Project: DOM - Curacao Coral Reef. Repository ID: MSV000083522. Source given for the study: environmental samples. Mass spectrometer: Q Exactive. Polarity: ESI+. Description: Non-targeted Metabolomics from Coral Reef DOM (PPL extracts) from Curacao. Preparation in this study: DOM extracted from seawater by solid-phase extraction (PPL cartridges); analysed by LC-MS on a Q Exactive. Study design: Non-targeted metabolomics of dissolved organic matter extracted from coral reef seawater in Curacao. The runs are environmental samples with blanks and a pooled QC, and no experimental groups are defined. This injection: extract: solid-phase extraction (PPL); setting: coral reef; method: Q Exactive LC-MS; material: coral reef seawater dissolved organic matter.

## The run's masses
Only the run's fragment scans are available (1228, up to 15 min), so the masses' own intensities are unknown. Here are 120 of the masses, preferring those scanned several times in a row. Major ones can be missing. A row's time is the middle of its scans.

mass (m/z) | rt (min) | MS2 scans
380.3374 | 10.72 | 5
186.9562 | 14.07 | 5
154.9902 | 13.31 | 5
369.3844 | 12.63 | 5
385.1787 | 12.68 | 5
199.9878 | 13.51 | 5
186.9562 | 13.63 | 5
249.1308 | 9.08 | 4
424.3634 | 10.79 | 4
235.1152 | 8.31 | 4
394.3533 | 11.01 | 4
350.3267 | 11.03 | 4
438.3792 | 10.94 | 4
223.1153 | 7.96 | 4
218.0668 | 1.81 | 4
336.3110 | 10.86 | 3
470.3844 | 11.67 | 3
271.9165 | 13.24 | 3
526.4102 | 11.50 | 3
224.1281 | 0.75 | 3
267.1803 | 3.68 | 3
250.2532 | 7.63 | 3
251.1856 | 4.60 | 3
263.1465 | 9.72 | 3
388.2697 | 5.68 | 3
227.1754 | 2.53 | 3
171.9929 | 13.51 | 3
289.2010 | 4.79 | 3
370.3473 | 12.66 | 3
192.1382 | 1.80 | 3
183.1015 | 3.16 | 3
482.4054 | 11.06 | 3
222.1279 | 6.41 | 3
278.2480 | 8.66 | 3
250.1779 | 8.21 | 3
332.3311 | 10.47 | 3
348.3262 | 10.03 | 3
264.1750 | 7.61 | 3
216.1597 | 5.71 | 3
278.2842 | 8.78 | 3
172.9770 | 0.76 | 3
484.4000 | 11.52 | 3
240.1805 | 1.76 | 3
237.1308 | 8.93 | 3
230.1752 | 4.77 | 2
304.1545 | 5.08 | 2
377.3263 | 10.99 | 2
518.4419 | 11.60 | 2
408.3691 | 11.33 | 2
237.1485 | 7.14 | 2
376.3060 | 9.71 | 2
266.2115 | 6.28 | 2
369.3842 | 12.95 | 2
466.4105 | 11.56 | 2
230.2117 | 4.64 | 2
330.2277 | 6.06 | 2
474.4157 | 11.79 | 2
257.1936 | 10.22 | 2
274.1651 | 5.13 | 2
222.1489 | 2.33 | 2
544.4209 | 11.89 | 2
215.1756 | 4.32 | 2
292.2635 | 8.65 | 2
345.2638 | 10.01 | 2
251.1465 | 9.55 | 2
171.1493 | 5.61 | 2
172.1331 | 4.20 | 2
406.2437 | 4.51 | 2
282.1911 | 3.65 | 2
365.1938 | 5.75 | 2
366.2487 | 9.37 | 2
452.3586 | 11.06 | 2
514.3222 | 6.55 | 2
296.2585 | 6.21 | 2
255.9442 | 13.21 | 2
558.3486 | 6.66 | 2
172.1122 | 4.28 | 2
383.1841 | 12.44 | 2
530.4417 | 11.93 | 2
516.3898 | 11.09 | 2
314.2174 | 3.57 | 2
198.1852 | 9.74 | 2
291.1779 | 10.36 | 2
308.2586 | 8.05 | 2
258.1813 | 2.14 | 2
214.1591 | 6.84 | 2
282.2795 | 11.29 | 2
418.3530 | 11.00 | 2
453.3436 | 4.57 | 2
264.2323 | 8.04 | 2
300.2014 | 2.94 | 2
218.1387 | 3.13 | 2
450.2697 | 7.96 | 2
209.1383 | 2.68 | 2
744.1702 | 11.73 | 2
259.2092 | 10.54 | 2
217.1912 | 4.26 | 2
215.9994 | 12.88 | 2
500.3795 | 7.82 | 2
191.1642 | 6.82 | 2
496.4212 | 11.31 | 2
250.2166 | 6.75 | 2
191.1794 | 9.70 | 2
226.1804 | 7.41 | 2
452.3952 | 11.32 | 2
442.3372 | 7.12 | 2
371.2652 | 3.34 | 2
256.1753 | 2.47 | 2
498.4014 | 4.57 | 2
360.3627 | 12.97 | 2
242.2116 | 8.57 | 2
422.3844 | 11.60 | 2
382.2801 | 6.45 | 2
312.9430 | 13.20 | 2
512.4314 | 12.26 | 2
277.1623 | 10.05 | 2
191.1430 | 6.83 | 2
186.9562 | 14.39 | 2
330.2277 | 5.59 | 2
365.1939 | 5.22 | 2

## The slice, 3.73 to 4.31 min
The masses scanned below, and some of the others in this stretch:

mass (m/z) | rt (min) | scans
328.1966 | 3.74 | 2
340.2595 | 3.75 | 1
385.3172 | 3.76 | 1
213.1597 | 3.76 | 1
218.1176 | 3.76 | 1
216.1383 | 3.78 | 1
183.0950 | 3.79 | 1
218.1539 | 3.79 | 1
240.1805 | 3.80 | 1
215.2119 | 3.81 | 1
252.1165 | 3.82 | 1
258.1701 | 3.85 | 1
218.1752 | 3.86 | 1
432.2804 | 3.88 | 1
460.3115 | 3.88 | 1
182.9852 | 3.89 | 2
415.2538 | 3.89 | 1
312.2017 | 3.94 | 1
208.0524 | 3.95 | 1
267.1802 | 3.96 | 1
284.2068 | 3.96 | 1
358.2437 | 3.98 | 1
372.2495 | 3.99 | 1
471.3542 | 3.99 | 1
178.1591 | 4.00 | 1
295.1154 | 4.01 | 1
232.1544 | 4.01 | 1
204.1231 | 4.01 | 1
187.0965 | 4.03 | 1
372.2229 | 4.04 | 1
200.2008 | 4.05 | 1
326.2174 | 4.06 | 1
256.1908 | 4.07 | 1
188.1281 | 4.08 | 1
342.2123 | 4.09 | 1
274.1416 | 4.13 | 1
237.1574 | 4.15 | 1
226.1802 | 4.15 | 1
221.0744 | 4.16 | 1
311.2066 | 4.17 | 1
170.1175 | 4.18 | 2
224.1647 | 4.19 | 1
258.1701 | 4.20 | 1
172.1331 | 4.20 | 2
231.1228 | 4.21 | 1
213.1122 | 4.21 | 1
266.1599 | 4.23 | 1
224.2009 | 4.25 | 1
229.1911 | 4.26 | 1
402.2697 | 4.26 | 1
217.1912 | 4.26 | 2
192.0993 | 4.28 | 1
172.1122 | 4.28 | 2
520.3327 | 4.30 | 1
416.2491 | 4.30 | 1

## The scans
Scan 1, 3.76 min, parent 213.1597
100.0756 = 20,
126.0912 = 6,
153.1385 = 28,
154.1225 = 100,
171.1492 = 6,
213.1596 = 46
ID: The ion is C11H21N2O2+.
Assigned peaks: 100.0756 C5H10NO+ | 126.0912 C7H12NO+ (loss of C4H9NO) | 153.1385 C9H17N2+ (loss of C2H4O2) | 154.1225 C9H16NO+ (loss of C2H5NO) | 171.1492 C9H19N2O+ (loss of C2H2O) | 213.1596 precursor

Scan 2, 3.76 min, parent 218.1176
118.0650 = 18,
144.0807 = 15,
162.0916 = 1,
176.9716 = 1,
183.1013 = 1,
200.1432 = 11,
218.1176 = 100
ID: Likely formula C13H15NO2 ([M+H]+, ion C13H16NO2+).
Assigned peaks: 118.0650 C8H8N+ | 144.0807 C10H10N+ (loss of C3H6O2) | 162.0916 C10H12NO+ (loss of C3H4O) | 218.1176 precursor

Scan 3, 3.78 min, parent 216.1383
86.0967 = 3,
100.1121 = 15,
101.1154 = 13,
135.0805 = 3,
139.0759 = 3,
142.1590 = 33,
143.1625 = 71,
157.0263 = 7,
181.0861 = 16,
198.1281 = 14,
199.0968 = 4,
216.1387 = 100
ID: Ion formula probably C14H18NO+.

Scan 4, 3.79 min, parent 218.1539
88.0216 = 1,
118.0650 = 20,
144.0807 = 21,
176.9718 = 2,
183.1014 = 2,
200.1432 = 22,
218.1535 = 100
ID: Likely formula C14H19NO ([M+H]+, ion C14H20NO+).
Chance of each structure for C14H19NO [M+H]+: 5-(1H-indol-3-yl)-2-methylpentan-2-ol, CC(C)(O)CCCc1c[nH]c2ccccc12: 0.10 | 1-(2,3-dihydro-1H-indol-2-yl)-3-methylpentan-1-one, CCC(C)CC(=O)C1Cc2ccccc2N1: 0.05 | other: 0.85
Assigned peaks: 118.0650 C8H8N+ | 144.0807 C10H10N+ (loss of C4H10O) | 200.1432 C14H18N+ (loss of H2O) | 218.1535 precursor

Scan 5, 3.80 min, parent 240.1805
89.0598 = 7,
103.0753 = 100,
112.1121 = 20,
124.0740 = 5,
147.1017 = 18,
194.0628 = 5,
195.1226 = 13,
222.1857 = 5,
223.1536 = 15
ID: The ion is C10H26NO5+.
Assigned peaks: 89.0598 C4H9O2+ | 103.0753 C5H11O2+ | 147.1017 C7H15O3+ | 195.1226 C8H19O5+ (loss of C2H7N) | 223.1536 C10H23O5+ (loss of NH3)

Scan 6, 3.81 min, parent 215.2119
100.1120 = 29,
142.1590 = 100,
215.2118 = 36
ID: Likely formula C12H26N2O ([M+H]+, ion C12H27N2O+).
Assigned peaks: 100.1120 C6H14N+ | 142.1590 C9H20N+ (loss of C3H7NO) | 215.2118 precursor

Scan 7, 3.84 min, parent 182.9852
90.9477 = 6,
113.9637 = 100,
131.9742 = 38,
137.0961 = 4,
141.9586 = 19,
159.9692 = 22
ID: Reads as inorganic or metal-containing ion.

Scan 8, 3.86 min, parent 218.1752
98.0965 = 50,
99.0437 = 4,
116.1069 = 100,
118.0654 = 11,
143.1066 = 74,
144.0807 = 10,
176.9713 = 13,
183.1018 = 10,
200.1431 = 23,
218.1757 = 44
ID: Likely formula C11H23NO3 ([M+H]+, ion C11H24NO3+).
Assigned peaks: 98.0965 C6H12N+ | 99.0437 C5H7O2+ | 116.1069 C6H14NO+ | 143.1066 C8H15O2+ (loss of C3H9NO) | 218.1757 precursor

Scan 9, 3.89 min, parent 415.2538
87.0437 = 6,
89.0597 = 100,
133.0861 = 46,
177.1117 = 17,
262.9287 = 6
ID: Nonaethylene glycol, OCCOCCOCCOCCOCCOCCOCCOCCOCCO; C18H38O10, [M+H]+. No standard was run.
Chance of each structure for C18H38O10 [M+H]+: Nonaethylene glycol, OCCOCCOCCOCCOCCOCCOCCOCCOCCO: 0.92 | other: 0.08
Assigned peaks: 87.0437 C4H7O2+ | 89.0597 C4H9O2+ | 133.0861 C6H13O3+ | 177.1117 C8H17O4+

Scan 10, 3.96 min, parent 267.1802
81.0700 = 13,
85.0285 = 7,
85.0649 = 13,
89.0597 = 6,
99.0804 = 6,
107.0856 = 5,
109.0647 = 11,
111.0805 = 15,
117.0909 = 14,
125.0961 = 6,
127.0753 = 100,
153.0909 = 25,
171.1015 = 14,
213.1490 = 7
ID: The ion is C12H27O6+.
Assigned peaks: 81.0700 C6H9+ | 85.0285 C4H5O2+ | 85.0649 C5H9O+ | 89.0597 C4H9O2+ | 99.0804 C6H11O+ | 107.0856 C8H11+ | 109.0647 C7H9O+ | 111.0805 C7H11O+ | 117.0909 C6H13O2+ | 125.0961 C8H13O+ | 127.0753 C7H11O2+ | 153.0909 C9H13O2+ | 171.1015 C9H15O3+ | 213.1490 C12H21O3+ (loss of 3 H2O)

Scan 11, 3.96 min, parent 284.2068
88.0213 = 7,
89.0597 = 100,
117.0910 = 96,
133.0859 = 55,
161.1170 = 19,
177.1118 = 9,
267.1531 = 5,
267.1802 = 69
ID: [M+NH4]+ of C12H26O6; best candidate, uncertain: 3,6,9,12,15-Pentaoxaheptadecan-1-ol, CCOCCOCCOCCOCCOCCO.
Chance of each structure for C12H26O6 [M+NH4]+: 3,6,9,12,15-Pentaoxaheptadecan-1-ol, CCOCCOCCOCCOCCOCCO: 0.59 | other: 0.41
Assigned peaks: 89.0597 C4H9O2+ | 117.0910 C6H13O2+ | 133.0859 C6H13O3+ | 267.1802 C12H27O6+ (loss of NH3)

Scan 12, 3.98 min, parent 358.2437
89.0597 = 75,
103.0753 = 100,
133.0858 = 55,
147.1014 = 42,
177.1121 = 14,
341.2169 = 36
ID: [M+NH4]+ of C15H32O8, probably COCCOCCOCCOCCOCCOCCOCCO.
Chance of each structure for C15H32O8 [M+NH4]+: COCCOCCOCCOCCOCCOCCOCCO: 0.76 | other: 0.24
Assigned peaks: 89.0597 C4H9O2+ | 103.0753 C5H11O2+ | 133.0858 C6H13O3+ | 147.1014 C7H15O3+ | 177.1121 C8H17O4+ | 341.2169 C15H33O8+ (loss of NH3)

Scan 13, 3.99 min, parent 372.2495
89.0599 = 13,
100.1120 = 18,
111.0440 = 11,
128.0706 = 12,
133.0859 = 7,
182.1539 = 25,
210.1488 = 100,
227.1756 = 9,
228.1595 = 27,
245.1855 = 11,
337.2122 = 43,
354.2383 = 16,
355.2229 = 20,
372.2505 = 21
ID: Likely formula C18H33N3O5 ([M+H]+, ion C18H34N3O5+). Likely class: Fatty Acyls.
Assigned peaks: 100.1120 C6H14N+ | 111.0440 C6H7O2+ | 128.0706 C6H10NO2+ | 182.1539 C11H20NO+ | 210.1488 C12H20NO2+ | 227.1756 C12H23N2O2+ | 228.1595 C12H22NO3+ | 245.1855 C12H25N2O3+ | 337.2122 C18H29N2O4+ (loss of H2O + NH3) | 354.2383 C18H32N3O4+ (loss of H2O) | 355.2229 C18H31N2O5+ (loss of NH3) | 372.2505 precursor

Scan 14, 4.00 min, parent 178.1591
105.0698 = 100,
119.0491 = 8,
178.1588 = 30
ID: The ion is C12H20N+.
Assigned peaks: 105.0698 C8H9+ (loss of C4H11N) | 178.1588 precursor

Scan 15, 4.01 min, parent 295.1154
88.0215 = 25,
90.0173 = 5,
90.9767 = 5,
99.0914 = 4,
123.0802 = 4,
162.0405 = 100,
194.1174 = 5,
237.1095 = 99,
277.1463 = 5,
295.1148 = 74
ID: Ion formula probably C13H20NaO6+. This ion alone may not settle the call.

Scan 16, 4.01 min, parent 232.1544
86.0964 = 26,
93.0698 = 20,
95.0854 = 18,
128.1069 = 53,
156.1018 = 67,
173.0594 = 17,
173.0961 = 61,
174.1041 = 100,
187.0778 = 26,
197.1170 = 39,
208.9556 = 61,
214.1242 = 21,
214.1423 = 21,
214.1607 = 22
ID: The ion is C11H22NO4+. This scan alone may not settle the call.

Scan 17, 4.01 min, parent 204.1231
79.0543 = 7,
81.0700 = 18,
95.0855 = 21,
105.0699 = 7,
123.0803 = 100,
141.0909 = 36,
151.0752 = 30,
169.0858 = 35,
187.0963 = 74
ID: The ion is C9H18NO4+.
Assigned peaks: 79.0543 C6H7+ | 81.0700 C6H9+ | 95.0855 C7H11+ | 105.0699 C8H9+ | 123.0803 C8H11O+ | 141.0909 C8H13O2+ (loss of CH5NO2) | 151.0752 C9H11O2+ (loss of 2 H2O + NH3) | 169.0858 C9H13O3+ (loss of H2O + NH3) | 187.0963 C9H15O4+ (loss of NH3)

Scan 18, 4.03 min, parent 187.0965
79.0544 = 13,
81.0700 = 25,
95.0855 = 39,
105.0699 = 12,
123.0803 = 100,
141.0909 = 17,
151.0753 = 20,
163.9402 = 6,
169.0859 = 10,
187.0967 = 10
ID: The ion is C9H15O4+.
Assigned peaks: 79.0544 C6H7+ | 81.0700 C6H9+ | 95.0855 C7H11+ (loss of C2H4O4) | 105.0699 C8H9+ | 123.0803 C8H11O+ (loss of CH2O2 + H2O) | 141.0909 C8H13O2+ (loss of CH2O2) | 151.0753 C9H11O2+ (loss of 2 H2O) | 169.0859 C9H13O3+ (loss of H2O) | 187.0967 precursor

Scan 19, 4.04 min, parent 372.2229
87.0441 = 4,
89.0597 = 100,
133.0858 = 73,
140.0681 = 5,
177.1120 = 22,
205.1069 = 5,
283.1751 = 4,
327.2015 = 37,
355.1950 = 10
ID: Likely formula C15H30O9 ([M+NH4]+, ion C15H34NO9+). Likely class: Carboxylic acids and derivatives.
Chance of each structure for C15H30O9 [M+NH4]+: O=COCCOCCOCCOCCOCCOCCOCCO (in silico): 0.22 | O=C(O)CCOCCOCCOCCOCCOCCOCCO: 0.05 | other: 0.73
Assigned peaks: 87.0441 C4H7O2+ | 89.0597 C4H9O2+ | 133.0858 C6H13O3+ | 177.1120 C8H17O4+ | 283.1751 C12H27O7+ (loss of C3H7NO2) | 327.2015 C14H31O8+ (loss of CH3NO) | 355.1950 C15H31O9+ (loss of NH3)

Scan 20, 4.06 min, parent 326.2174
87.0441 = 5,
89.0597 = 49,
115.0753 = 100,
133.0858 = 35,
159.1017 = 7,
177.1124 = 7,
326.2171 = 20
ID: Likely formula C14H28O7 ([M+NH4]+, ion C14H32NO7+).
Chance of each structure for C14H28O7 [M+NH4]+: CC(=O)CCOCCOCCOCCOCCOCCO: 0.41 | C=COCCOCCOCCOCCOCCOCCO: 0.26 | CCCC(=O)OCCOCCOCCOCCOCCO: 0.03 | other: 0.30
Assigned peaks: 87.0441 C4H7O2+ | 89.0597 C4H9O2+ | 115.0753 C6H11O2+ | 133.0858 C6H13O3+ | 159.1017 C8H15O3+ | 177.1124 C8H17O4+ | 326.2171 precursor

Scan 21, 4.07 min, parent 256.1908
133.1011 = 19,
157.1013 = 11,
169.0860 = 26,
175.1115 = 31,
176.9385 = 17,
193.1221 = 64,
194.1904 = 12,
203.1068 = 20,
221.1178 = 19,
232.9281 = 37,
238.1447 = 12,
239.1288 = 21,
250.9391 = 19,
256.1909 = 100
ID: Ion formula probably C14H26NO3+.
Assigned peaks: 133.1011 C10H13+ | 157.1013 C12H13+ | 169.0860 C9H13O3+ (loss of C5H13N) | 175.1115 C12H15O+ | 193.1221 C12H17O2+ | 194.1904 C13H24N+ (loss of CH2O3) | 256.1909 precursor

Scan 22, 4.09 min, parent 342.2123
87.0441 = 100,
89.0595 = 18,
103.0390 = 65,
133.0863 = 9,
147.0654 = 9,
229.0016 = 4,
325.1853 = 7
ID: Likely formula C14H28O8 ([M+NH4]+, ion C14H32NO8+).
Chance of each structure for C14H28O8 [M+NH4]+: COCCOCCOCCOCCOCCOCC(=O)OC: 0.19 | formylmethyl hexaethylene glycol, O=CCOCCOCCOCCOCCOCCOCCO: 0.04 | COC(=O)CCOCCOCCOCCOCCOCCO: 0.04 | other: 0.73
Assigned peaks: 87.0441 C4H7O2+ | 89.0595 C4H9O2+ | 103.0390 C4H7O3+ | 133.0863 C6H13O3+ | 147.0654 C6H11O4+ | 325.1853 C14H29O8+ (loss of NH3)

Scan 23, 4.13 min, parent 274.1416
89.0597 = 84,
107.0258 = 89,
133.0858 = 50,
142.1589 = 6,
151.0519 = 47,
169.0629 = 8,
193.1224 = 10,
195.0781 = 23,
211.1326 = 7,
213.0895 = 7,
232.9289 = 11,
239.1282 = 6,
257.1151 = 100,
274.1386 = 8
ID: [M+NH4]+ of C10H21ClO5, probably 2-[2-[2-[2-(2-chloroethoxy)ethoxy]ethoxy]ethoxy]ethanol, OCCOCCOCCOCCOCCCl.
Chance of each structure for C10H21ClO5 [M+NH4]+: 2-[2-[2-[2-(2-chloroethoxy)ethoxy]ethoxy]ethoxy]ethanol, OCCOCCOCCOCCOCCCl: 0.71 | other: 0.29
Assigned peaks: 89.0597 C4H9O2+ | 107.0258 C4H8ClO+ | 133.0858 C6H13O3+ | 169.0629 C6H14ClO3+ | 195.0781 C8H16ClO3+ | 213.0895 C8H18ClO4+ (loss of C2H7NO) | 257.1151 C10H22ClO5+ (loss of NH3) | 274.1386 precursor

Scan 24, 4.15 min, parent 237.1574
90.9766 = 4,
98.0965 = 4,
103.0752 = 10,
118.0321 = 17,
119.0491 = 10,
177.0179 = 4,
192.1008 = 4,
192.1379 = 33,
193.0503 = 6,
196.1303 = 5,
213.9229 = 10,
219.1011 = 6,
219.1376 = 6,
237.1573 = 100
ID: Small ions: 103.0752 C5H11O2+, 98.0965 C6H12N+. No confident formula. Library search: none.

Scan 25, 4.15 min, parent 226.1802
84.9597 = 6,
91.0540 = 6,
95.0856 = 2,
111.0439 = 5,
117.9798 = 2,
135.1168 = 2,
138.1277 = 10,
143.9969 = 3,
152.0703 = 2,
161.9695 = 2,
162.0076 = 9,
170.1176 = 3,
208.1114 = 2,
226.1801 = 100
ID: The ion is C13H24NO2+.
Assigned peaks: 91.0540 C7H7+ | 95.0856 C7H11+ | 111.0439 C6H7O2+ | 135.1168 C10H15+ (loss of C3H9NO2) | 138.1277 C9H16N+ (loss of C4H8O2) | 170.1176 C9H16NO2+ (loss of C4H8) | 226.1801 precursor

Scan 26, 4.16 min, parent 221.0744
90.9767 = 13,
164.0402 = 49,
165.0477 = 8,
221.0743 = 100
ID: Likely formula C11H12N2OS ([M+H]+, ion C11H13N2OS+).
Chance of each structure for C11H12N2OS [M+H]+: 1-(1-methylbenzimidazol-2-yl)sulfanylpropan-2-one, CC(=O)CSc1nc2ccccc2n1C: 0.07 | 1-[(6-methyl-1H-benzimidazol-2-yl)sulfanyl]propan-2-one, CC(=O)CSc1nc2ccc(C)cc2[nH]1: 0.06 | other: 0.87
Assigned peaks: 164.0402 C8H8N2S+• | 165.0477 C8H9N2S+ (loss of C3H4O) | 221.0743 precursor

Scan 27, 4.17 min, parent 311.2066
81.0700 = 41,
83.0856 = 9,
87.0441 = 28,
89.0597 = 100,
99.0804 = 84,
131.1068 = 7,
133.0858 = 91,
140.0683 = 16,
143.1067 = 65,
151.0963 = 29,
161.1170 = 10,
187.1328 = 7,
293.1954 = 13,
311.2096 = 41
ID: Likely formula C14H30O7 ([M+H]+, ion C14H31O7+).
Assigned peaks: 81.0700 C6H9+ | 83.0856 C6H11+ | 87.0441 C4H7O2+ | 89.0597 C4H9O2+ | 99.0804 C6H11O+ | 131.1068 C7H15O2+ | 133.0858 C6H13O3+ | 143.1067 C8H15O2+ | 151.0963 C6H15O4+ | 161.1170 C8H17O3+ | 293.1954 C14H29O6+ (loss of H2O) | 311.2096 precursor

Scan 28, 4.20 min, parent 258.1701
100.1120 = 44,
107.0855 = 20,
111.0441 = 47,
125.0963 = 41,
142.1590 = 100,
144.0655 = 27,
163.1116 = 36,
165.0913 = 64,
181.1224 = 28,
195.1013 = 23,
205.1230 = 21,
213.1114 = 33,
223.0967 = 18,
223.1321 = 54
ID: The ion is C13H24NO4+.
Assigned peaks: 107.0855 C8H11+ | 111.0441 C6H7O2+ | 125.0963 C8H13O+ | 163.1116 C11H15O+ | 165.0913 C10H13O2+ | 181.1224 C11H17O2+ (loss of C2H7NO2) | 195.1013 C11H15O3+ | 205.1230 C13H17O2+ (loss of 2 H2O + NH3) | 213.1114 C11H17O4+ (loss of C2H7N) | 223.1321 C13H19O3+ (loss of H2O + NH3)

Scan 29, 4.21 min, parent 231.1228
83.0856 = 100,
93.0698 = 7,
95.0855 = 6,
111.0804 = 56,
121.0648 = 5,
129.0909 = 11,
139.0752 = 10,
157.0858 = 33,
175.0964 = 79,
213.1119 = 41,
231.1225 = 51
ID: The ion is C11H19O5+.
Assigned peaks: 83.0856 C6H11+ | 93.0698 C7H9+ | 95.0855 C7H11+ | 111.0804 C7H11O+ | 121.0648 C8H9O+ | 129.0909 C7H13O2+ | 139.0752 C8H11O2+ (loss of C3H8O3) | 157.0858 C8H13O3+ (loss of C3H6O2) | 175.0964 C8H15O4+ (loss of C3H4O) | 213.1119 C11H17O4+ (loss of H2O) | 231.1225 precursor

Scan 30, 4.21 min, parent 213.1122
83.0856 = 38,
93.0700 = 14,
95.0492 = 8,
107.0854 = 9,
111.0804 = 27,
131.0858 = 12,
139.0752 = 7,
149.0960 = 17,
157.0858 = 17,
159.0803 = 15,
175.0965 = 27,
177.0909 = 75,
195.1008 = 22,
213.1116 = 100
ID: The ion is C11H17O4+.
Assigned peaks: 83.0856 C6H11+ | 93.0700 C7H9+ | 95.0492 C6H7O+ | 107.0854 C8H11+ | 111.0804 C7H11O+ | 131.0858 C10H11+ | 139.0752 C8H11O2+ (loss of C3H6O2) | 149.0960 C10H13O+ (loss of CH2O2 + H2O) | 157.0858 C8H13O3+ (loss of C3H4O) | 159.0803 C11H11O+ (loss of 3 H2O) | 175.0965 C8H15O4+ (loss of C3H2) | 177.0909 C11H13O2+ (loss of 2 H2O) | 195.1008 C11H15O3+ (loss of H2O) | 213.1116 precursor

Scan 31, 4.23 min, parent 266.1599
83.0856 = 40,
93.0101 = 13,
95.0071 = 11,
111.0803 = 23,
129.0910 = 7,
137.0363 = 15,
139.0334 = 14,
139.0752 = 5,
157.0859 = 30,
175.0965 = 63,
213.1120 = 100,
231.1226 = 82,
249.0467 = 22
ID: Tentatively the lipid MG 8:1;O2 (C11H20O6, [M+NH4]+).
Assigned peaks: 83.0856 C6H11+ | 111.0803 C7H11O+ | 129.0910 C7H13O2+ | 139.0752 C8H11O2+ | 157.0859 C8H13O3+ | 175.0965 C8H15O4+ (loss of C3H9NO2) | 213.1120 C11H17O4+ (loss of 2 H2O + NH3) | 231.1226 C11H19O5+ (loss of H2O + NH3)

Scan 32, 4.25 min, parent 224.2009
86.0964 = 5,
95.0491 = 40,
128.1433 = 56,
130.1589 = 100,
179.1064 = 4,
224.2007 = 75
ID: The ion is C14H26NO+.
Assigned peaks: 86.0964 C5H12N+ | 95.0491 C6H7O+ | 128.1433 C8H18N+ (loss of C6H8O) | 130.1589 C8H20N+ (loss of C6H6O) | 224.2007 precursor

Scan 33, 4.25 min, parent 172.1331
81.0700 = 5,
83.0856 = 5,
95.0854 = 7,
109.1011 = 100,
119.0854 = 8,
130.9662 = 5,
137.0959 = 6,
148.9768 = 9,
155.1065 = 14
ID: The ion is C9H18NO2+.
Assigned peaks: 81.0700 C6H9+ (loss of C3H9NO2) | 83.0856 C6H11+ (loss of C3H7NO2) | 95.0854 C7H11+ (loss of C2H7NO2) | 109.1011 C8H13+ (loss of CH5NO2) | 119.0854 C9H11+ (loss of 2 H2O + NH3) | 137.0959 C9H13O+ (loss of H2O + NH3) | 155.1065 C9H15O2+ (loss of NH3)

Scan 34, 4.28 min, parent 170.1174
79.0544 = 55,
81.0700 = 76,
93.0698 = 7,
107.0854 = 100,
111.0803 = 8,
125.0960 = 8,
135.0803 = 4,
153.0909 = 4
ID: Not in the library, but it fragments like Octopamine (NCC(O)c1ccc(O)cc1) offset by +16.0313 = +CH4. (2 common, 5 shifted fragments) Formula C9H15NO2, [M+H]+. The formula is firmer than the structure.
Assigned peaks: 79.0544 C6H7+ (loss of C3H9NO2) | 81.0700 C6H9+ (loss of C3H7NO2) | 93.0698 C7H9+ (loss of C2H7NO2) | 107.0854 C8H11+ (loss of CH5NO2) | 135.0803 C9H11O+ (loss of H2O + NH3)

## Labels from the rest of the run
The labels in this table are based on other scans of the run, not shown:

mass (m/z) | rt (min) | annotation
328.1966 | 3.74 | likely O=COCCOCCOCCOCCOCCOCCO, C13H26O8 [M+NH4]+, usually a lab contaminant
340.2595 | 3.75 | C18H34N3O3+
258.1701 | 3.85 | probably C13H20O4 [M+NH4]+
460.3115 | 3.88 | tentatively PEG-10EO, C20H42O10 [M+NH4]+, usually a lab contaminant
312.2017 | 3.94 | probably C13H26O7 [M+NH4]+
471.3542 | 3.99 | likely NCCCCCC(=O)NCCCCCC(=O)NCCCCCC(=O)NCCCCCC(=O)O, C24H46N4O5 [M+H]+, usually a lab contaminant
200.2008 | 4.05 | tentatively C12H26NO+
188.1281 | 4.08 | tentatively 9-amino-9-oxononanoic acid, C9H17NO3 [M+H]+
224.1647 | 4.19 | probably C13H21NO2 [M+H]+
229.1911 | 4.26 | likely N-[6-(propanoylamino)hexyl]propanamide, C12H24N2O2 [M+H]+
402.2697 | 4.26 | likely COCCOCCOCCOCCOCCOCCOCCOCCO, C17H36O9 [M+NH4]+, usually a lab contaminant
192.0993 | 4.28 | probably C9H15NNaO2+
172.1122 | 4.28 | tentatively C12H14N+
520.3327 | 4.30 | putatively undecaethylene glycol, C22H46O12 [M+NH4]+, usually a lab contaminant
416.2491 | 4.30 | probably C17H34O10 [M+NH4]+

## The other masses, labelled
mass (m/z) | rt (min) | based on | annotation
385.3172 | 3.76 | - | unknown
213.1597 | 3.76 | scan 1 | C11H21N2O2+
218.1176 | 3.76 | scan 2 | probably C13H15NO2 [M+H]+
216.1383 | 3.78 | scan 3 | tentatively C14H18NO+
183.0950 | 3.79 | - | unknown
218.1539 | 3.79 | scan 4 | probably C14H19NO [M+H]+
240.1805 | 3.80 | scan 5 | C10H26NO5+
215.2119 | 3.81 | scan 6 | probably C12H26N2O [M+H]+
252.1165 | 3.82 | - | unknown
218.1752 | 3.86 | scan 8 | probably C11H23NO3 [M+H]+
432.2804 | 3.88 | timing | probably [M+NH4]+ of the molecule that gives 415.2538 (Nonaethylene glycol), usually a lab contaminant
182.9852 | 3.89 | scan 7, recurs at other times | probably an inorganic or metal-containing ion (perhaps background, or a peak's tail)
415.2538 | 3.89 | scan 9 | Nonaethylene glycol, C18H38O10 [M+H]+, usually a lab contaminant
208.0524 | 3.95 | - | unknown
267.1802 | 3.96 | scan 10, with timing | probably [M+H]+ of the molecule that gives 284.2068 (tentatively 3,6,9,12,15-Pentaoxaheptadecan-1-ol), usually a lab contaminant
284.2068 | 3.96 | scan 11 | tentatively 3,6,9,12,15-Pentaoxaheptadecan-1-ol, C12H26O6 [M+NH4]+, usually a lab contaminant
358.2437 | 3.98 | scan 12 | likely COCCOCCOCCOCCOCCOCCOCCO, C15H32O8 [M+NH4]+, usually a lab contaminant
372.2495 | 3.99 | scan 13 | probably C18H33N3O5 [M+H]+
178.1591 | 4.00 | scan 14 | C12H20N+
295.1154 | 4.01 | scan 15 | tentatively C13H20NaO6+
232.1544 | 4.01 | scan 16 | probably C11H22NO4+
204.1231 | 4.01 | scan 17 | C9H18NO4+
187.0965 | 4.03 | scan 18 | C9H15O4+
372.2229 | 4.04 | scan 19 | probably C15H30O9 [M+NH4]+
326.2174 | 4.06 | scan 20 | probably C14H28O7 [M+NH4]+
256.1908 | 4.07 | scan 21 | tentatively C14H26NO3+
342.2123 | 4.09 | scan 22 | probably C14H28O8 [M+NH4]+
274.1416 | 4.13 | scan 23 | likely 2-[2-[2-[2-(2-chloroethoxy)ethoxy]ethoxy]ethoxy]ethanol, C10H21ClO5 [M+NH4]+, usually a lab contaminant
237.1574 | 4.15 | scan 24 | unknown
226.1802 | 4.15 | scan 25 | C13H24NO2+
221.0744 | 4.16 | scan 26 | probably C11H12N2OS [M+H]+
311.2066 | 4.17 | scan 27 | probably C14H30O7 [M+H]+
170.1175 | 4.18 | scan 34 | probably C9H15NO2 [M+H]+
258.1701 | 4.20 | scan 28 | C13H24NO4+
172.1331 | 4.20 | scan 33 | C9H18NO2+
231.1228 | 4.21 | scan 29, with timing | probably [M+H-H2O]+ of the molecule that gives 266.1599 (tentatively MG 8:1;O2)
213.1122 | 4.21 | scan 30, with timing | probably [M+H-2H2O]+ of the molecule that gives 266.1599 (tentatively MG 8:1;O2)
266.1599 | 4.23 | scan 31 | tentatively MG 8:1;O2, C11H20O6 [M+NH4]+
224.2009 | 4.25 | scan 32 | C14H26NO+
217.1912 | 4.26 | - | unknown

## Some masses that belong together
- At 3.89 min, 2 masses probably come from one molecule, Nonaethylene glycol (C18H38O10), usually a lab contaminant: 415.2538 [M+H]+ and 432.2804 [M+NH4]+.
- At 3.96 min, 2 masses probably come from one molecule, tentatively 3,6,9,12,15-Pentaoxaheptadecan-1-ol (C12H26O6), usually a lab contaminant: 284.2068 [M+NH4]+ and 267.1802 [M+H]+.
- At 4.23 min, 3 masses probably come from one molecule, tentatively MG 8:1;O2 (C11H20O6): 266.1599 [M+NH4]+, 231.1228 [M+H-H2O]+ and 213.1122 [M+H-2H2O]+.